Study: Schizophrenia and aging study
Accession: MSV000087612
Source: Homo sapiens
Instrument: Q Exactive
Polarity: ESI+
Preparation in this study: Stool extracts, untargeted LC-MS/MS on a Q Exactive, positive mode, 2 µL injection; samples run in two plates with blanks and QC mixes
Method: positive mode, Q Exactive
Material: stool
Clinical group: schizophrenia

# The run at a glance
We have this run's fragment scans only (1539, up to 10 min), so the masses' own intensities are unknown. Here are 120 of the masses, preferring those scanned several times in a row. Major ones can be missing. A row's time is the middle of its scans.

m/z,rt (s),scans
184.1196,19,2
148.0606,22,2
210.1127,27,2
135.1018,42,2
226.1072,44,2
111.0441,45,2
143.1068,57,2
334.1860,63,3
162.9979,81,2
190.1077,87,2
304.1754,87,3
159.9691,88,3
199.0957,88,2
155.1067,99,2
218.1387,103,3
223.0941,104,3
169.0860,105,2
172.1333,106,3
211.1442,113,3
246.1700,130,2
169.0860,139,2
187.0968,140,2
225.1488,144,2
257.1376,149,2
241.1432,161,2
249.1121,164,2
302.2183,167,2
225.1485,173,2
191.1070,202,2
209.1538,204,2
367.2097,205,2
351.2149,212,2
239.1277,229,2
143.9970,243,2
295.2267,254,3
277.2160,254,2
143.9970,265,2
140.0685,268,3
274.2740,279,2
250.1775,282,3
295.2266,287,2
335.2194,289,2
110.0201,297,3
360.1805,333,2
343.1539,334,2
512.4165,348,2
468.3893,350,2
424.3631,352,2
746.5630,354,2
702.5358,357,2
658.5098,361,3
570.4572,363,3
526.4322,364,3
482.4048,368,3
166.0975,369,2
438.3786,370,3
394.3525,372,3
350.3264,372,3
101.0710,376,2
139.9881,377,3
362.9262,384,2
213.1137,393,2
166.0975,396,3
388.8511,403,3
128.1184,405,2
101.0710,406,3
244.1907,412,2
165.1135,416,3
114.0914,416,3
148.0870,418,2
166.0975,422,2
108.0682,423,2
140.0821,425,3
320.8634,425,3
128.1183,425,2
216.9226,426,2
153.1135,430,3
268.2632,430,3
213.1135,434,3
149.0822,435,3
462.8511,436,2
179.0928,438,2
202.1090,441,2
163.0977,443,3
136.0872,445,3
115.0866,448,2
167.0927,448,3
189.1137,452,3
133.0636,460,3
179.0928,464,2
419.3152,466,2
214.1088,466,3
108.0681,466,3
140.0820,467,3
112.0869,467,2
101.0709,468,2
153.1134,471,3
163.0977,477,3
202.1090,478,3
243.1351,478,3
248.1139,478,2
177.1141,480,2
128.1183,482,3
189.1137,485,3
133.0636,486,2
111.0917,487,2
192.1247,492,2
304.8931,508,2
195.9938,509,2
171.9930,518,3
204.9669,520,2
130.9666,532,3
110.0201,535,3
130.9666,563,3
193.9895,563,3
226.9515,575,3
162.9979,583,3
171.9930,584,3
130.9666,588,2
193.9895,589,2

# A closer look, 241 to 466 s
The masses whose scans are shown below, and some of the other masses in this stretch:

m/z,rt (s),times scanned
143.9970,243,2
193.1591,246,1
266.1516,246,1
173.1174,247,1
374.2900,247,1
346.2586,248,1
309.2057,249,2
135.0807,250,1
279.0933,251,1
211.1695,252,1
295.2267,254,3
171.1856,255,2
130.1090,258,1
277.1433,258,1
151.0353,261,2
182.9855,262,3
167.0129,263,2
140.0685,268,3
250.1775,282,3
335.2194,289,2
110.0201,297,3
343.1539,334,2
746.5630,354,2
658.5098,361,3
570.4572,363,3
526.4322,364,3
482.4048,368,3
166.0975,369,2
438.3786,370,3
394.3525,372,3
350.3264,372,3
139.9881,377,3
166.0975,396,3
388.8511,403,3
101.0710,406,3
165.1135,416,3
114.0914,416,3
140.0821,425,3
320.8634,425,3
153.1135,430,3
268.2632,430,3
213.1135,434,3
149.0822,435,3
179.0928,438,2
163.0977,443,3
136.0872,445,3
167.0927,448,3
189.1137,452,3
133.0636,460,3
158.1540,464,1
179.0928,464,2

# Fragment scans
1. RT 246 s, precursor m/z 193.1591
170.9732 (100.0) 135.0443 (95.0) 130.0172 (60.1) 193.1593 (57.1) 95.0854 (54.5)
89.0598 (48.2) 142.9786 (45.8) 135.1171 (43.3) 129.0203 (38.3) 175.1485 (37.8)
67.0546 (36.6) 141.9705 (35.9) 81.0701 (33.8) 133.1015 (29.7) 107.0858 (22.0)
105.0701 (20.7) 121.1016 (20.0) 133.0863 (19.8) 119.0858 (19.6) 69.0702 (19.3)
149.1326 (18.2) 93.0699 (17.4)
The ion is C13H21O+.

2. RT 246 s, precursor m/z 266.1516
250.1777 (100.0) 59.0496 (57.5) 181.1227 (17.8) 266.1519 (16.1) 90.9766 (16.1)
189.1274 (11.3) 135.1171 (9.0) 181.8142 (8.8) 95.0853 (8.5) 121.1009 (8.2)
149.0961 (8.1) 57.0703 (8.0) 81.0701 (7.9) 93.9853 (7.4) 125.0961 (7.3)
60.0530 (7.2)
The ion is C13H25KNO2+. Another ion of the same compound would help confirm this. Much of the strong signal is not assigned to this ion.

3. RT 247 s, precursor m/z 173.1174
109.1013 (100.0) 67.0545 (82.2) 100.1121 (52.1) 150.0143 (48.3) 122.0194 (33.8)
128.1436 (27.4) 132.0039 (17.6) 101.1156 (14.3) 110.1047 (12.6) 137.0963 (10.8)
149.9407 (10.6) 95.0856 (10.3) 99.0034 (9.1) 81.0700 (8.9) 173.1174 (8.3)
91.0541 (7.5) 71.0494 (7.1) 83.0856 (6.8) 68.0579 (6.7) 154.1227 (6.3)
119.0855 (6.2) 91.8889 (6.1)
Likely formula C9H16O3 ([M+H]+, ion C9H17O3+). Much of the strong signal is not assigned to this ion.

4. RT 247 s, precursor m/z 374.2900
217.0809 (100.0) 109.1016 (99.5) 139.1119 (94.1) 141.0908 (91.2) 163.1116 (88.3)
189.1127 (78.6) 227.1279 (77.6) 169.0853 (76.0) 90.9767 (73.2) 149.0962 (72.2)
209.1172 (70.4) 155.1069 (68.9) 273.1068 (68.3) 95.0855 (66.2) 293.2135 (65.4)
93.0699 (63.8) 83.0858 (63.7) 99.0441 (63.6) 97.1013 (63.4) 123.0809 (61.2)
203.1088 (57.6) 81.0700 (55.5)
Ion formula probably C20H40NO5+.
Fragment ions: 189.1127: C9H17O4+; 169.0853: C9H13O3+; 163.1116: C11H15O+; 155.1069: C9H15O2+; 149.0962: C10H13O+; 141.0908: C8H13O2+; 139.1119: C9H15O+; 123.0809: C8H11O+; 109.1016: C8H13+; 99.0441: C5H7O2+; 97.1013: C7H13+; 95.0855: C7H11+; 93.0699: C7H9+; 83.0858: C6H11+; 81.0700: C6H9+

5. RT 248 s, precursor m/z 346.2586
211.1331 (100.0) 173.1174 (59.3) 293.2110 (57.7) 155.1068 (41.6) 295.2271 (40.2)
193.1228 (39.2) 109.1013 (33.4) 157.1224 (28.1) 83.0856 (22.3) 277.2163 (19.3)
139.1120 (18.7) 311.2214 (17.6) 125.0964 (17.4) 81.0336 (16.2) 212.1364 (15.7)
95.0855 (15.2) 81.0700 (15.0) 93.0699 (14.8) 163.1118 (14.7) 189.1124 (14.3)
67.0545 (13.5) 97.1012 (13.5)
Likely formula C18H32O5 ([M+NH4]+, ion C18H36NO5+).
Fragment ions: 311.2214: C18H31O4+ (H2O + NH3 lost); 293.2110: C18H29O3+ (2 H2O + NH3 lost); 189.1124: C9H17O4+; 173.1174: C9H17O3+; 163.1118: C11H15O+; 157.1224: C9H17O2+; 155.1068: C9H15O2+; 139.1120: C9H15O+; 125.0964: C8H13O+; 109.1013: C8H13+; 97.1012: C7H13+; 95.0855: C7H11+; 93.0699: C7H9+; 83.0856: C6H11+; 81.0700: C6H9+; 81.0336: C5H5O+; 67.0545: C5H7+

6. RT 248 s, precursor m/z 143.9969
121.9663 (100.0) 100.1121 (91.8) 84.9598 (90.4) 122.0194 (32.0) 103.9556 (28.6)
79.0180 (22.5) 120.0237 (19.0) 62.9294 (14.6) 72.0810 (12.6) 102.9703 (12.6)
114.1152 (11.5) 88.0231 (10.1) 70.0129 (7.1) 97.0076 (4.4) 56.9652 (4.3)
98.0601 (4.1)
Small ions: 79.0180 C5H3O+.

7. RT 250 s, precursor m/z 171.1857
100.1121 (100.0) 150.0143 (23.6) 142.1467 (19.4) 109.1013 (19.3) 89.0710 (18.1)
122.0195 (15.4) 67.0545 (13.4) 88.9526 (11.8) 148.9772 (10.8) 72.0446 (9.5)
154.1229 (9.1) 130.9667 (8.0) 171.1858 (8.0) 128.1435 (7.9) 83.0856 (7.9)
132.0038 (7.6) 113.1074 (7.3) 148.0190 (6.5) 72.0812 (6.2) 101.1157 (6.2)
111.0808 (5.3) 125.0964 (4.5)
Likely formula C10H22N2 ([M+H]+, ion C10H23N2+).
Ranked candidates for C10H22N2 [M+H]+: 0.16 N,N,N',N'-tetraethylethene-1,2-diamine, CCN(C=CN(CC)CC)CC; 0.84 not listed
Fragment ions: 171.1858: C10H23N2+ (precursor); 128.1435: C8H18N+ (C2H5N lost); 113.1074: C6H13N2+ (C4H10 lost); 100.1121: C6H14N+ (C4H9N lost); 83.0856: C6H11+ (C4H12N2 lost); 72.0812: C4H10N+ (C6H13N lost); 67.0545: C5H7+

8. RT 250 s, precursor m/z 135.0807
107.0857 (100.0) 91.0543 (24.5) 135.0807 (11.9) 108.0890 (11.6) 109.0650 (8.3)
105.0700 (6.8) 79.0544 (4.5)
Likely formula C9H10O ([M+H]+, ion C9H11O+). Likely class: Benzene and substituted derivatives.
Ranked candidates for C9H10O [M+H]+: 0.15 3,4-Dimethylbenzaldehyde, Cc1ccc(C=O)cc1C; 0.07 2,4-Dimethylbenzaldehyde, Cc1ccc(C=O)c(C)c1; 0.04 3,5-Dimethylbenzaldehyde, Cc1cc(C)cc(C=O)c1; 0.74 not listed
Fragment ions: 135.0807: C9H11O+ (precursor); 109.0650: C7H9O+ (C2H2 lost); 107.0857: C8H11+ (CO lost); 105.0700: C8H9+ (CH2O lost); 91.0543: C7H7+ (C2H4O lost); 79.0544: C6H7+ (C3H4O lost)

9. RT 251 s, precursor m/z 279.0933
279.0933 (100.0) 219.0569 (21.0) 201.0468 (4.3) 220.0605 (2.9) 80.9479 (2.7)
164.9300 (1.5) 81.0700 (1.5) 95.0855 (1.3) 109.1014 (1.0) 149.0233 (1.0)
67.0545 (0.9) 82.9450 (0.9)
Ion formula probably C18H16OP+.

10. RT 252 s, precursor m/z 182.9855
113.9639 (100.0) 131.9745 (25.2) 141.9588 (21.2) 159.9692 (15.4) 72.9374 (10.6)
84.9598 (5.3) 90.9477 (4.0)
Reads as inorganic or metal-containing ion.

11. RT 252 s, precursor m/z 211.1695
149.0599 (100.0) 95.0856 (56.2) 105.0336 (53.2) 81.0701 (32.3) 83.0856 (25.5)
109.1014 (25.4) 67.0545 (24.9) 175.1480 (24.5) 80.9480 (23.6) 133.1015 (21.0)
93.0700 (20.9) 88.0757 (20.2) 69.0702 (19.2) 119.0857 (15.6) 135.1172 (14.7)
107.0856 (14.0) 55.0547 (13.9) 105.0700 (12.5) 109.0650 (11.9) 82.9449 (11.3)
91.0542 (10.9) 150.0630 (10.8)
Likely formula C13H22O2 ([M+H]+, ion C13H23O2+).
Fragment ions: 175.1480: C13H19+ (2 H2O lost); 135.1172: C10H15+ (C3H8O2 lost); 133.1015: C10H13+; 109.1014: C8H13+; 109.0650: C7H9O+; 107.0856: C8H11+; 105.0700: C8H9+; 95.0856: C7H11+; 93.0700: C7H9+; 91.0542: C7H7+; 83.0856: C6H11+; 81.0701: C6H9+; 69.0702: C5H9+; 67.0545: C5H7+; 55.0547: C4H7+

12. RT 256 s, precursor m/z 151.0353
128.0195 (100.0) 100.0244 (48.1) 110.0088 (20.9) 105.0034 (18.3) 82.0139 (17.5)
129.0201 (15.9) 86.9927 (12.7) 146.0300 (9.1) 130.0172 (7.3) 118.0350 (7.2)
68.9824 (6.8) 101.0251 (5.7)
Likely magnesium adduct ion: MgC5H7N2O2+.

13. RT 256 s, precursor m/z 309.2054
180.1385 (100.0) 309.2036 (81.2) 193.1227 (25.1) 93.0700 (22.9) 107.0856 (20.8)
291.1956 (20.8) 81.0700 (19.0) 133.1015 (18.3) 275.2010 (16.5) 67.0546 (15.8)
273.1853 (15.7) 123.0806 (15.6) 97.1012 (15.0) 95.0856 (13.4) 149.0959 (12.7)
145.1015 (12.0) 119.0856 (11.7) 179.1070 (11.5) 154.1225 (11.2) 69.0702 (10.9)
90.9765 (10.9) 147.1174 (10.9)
Precursor loses H2O to 291.1956, 2 H2O to 273.1853. Small ions: 149.0959 C10H13O+, 147.1174 C11H15+, 145.1015 C11H13+, 133.1015 C10H13+, 123.0806 C8H11O+, 119.0856 C9H11+, 107.0856 C8H11+, 97.1012 C7H13+, 95.0856 C7H11+, 93.0700 C7H9+, 81.0700 C6H9+, 69.0702 C5H9+, 67.0546 C5H7+.

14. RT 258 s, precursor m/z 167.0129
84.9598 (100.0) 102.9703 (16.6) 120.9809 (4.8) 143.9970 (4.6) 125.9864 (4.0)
Reads as inorganic or metal-containing ion.

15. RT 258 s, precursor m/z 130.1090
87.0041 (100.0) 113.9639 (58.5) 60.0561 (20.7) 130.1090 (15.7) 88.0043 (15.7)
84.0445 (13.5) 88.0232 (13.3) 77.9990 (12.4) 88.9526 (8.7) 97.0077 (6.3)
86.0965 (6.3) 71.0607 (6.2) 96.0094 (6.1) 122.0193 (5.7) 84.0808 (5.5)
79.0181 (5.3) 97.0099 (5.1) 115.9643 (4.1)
Likely formula C4H11N5 ([M+H]+, ion C4H12N5+). Much of the strong signal is not assigned to this ion.

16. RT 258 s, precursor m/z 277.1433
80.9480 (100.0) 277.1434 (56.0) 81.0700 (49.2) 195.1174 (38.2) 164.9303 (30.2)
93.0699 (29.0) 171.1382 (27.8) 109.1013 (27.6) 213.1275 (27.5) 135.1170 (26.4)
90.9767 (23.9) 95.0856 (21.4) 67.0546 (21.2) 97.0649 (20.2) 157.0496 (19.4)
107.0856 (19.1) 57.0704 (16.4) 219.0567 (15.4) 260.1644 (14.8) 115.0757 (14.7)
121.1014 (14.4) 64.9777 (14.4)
Ion formula probably C16H21O4+. The call may need more than this one scan.
Fragment ions: 277.1434: C16H21O4+ (precursor); 213.1275: C15H17O+ (CH2O2 + H2O lost); 195.1174: C15H15+; 157.0496: C7H9O4+; 135.1170: C10H15+; 121.1014: C9H13+; 115.0757: C6H11O2+; 109.1013: C8H13+; 107.0856: C8H11+; 97.0649: C6H9O+; 95.0856: C7H11+; 93.0699: C7H9+; 81.0700: C6H9+; 67.0546: C5H7+; 57.0704: C4H9+

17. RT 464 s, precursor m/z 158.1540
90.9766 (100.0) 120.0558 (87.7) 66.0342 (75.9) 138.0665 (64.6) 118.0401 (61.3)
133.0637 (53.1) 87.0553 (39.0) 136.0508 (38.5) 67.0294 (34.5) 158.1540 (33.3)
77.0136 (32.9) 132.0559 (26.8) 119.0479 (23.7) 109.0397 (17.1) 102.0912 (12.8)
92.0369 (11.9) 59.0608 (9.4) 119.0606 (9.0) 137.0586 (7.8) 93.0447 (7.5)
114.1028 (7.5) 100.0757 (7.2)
Ion formula probably C9H20NO+. Much of the strong signal is not assigned to this ion.

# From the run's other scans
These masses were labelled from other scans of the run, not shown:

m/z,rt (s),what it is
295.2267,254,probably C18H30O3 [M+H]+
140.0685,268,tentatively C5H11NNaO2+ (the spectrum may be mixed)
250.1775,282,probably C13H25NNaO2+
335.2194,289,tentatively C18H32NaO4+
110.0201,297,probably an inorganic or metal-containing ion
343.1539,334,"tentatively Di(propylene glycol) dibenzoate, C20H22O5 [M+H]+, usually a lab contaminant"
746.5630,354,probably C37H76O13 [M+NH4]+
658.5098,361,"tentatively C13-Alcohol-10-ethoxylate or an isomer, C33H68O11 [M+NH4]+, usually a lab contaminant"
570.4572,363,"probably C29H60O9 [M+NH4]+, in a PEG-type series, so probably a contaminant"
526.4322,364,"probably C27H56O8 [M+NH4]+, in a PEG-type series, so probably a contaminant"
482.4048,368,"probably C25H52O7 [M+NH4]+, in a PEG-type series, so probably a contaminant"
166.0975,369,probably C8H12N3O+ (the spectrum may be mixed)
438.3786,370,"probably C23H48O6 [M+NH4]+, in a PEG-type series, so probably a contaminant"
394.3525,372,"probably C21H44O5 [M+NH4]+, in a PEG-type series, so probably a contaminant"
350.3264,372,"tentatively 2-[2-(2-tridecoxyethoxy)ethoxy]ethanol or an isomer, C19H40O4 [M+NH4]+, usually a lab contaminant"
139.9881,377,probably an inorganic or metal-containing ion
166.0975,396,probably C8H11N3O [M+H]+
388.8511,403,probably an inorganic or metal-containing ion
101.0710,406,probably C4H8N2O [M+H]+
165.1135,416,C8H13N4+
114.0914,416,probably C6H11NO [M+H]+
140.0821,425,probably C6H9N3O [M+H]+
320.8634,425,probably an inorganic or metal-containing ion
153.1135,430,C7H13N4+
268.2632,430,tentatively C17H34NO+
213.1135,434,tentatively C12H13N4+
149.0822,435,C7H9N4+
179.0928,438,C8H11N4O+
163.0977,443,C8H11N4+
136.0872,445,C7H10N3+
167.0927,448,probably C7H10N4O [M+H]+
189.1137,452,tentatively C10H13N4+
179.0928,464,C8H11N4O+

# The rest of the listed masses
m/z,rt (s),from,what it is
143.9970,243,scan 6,no label
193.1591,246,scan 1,probably C13H21O+
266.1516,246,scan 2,probably C13H25KNO2+ (the spectrum may be mixed)
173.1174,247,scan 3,probably C9H16O3 [M+H]+ (the spectrum may be mixed)
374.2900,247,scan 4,tentatively C20H40NO5+
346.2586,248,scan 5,probably C18H32O5 [M+NH4]+
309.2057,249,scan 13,no label
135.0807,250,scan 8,probably C9H10O [M+H]+
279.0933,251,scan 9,tentatively C18H16OP+
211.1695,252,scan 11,probably C13H22O2 [M+H]+
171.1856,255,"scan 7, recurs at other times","probably C10H22N2 [M+H]+ (perhaps background, or a peak's tail)"
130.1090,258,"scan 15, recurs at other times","probably C4H11N5 [M+H]+ (the spectrum may be mixed) (perhaps background, or a peak's tail)"
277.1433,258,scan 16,tentatively C16H21O4+
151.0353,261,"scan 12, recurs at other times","probably a magnesium adduct ion (perhaps background, or a peak's tail)"
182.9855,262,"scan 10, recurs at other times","probably an inorganic or metal-containing ion (perhaps background, or a peak's tail)"
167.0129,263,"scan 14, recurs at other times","probably an inorganic or metal-containing ion (perhaps background, or a peak's tail)"
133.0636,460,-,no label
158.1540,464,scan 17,tentatively C9H20NO+ (the spectrum may be mixed)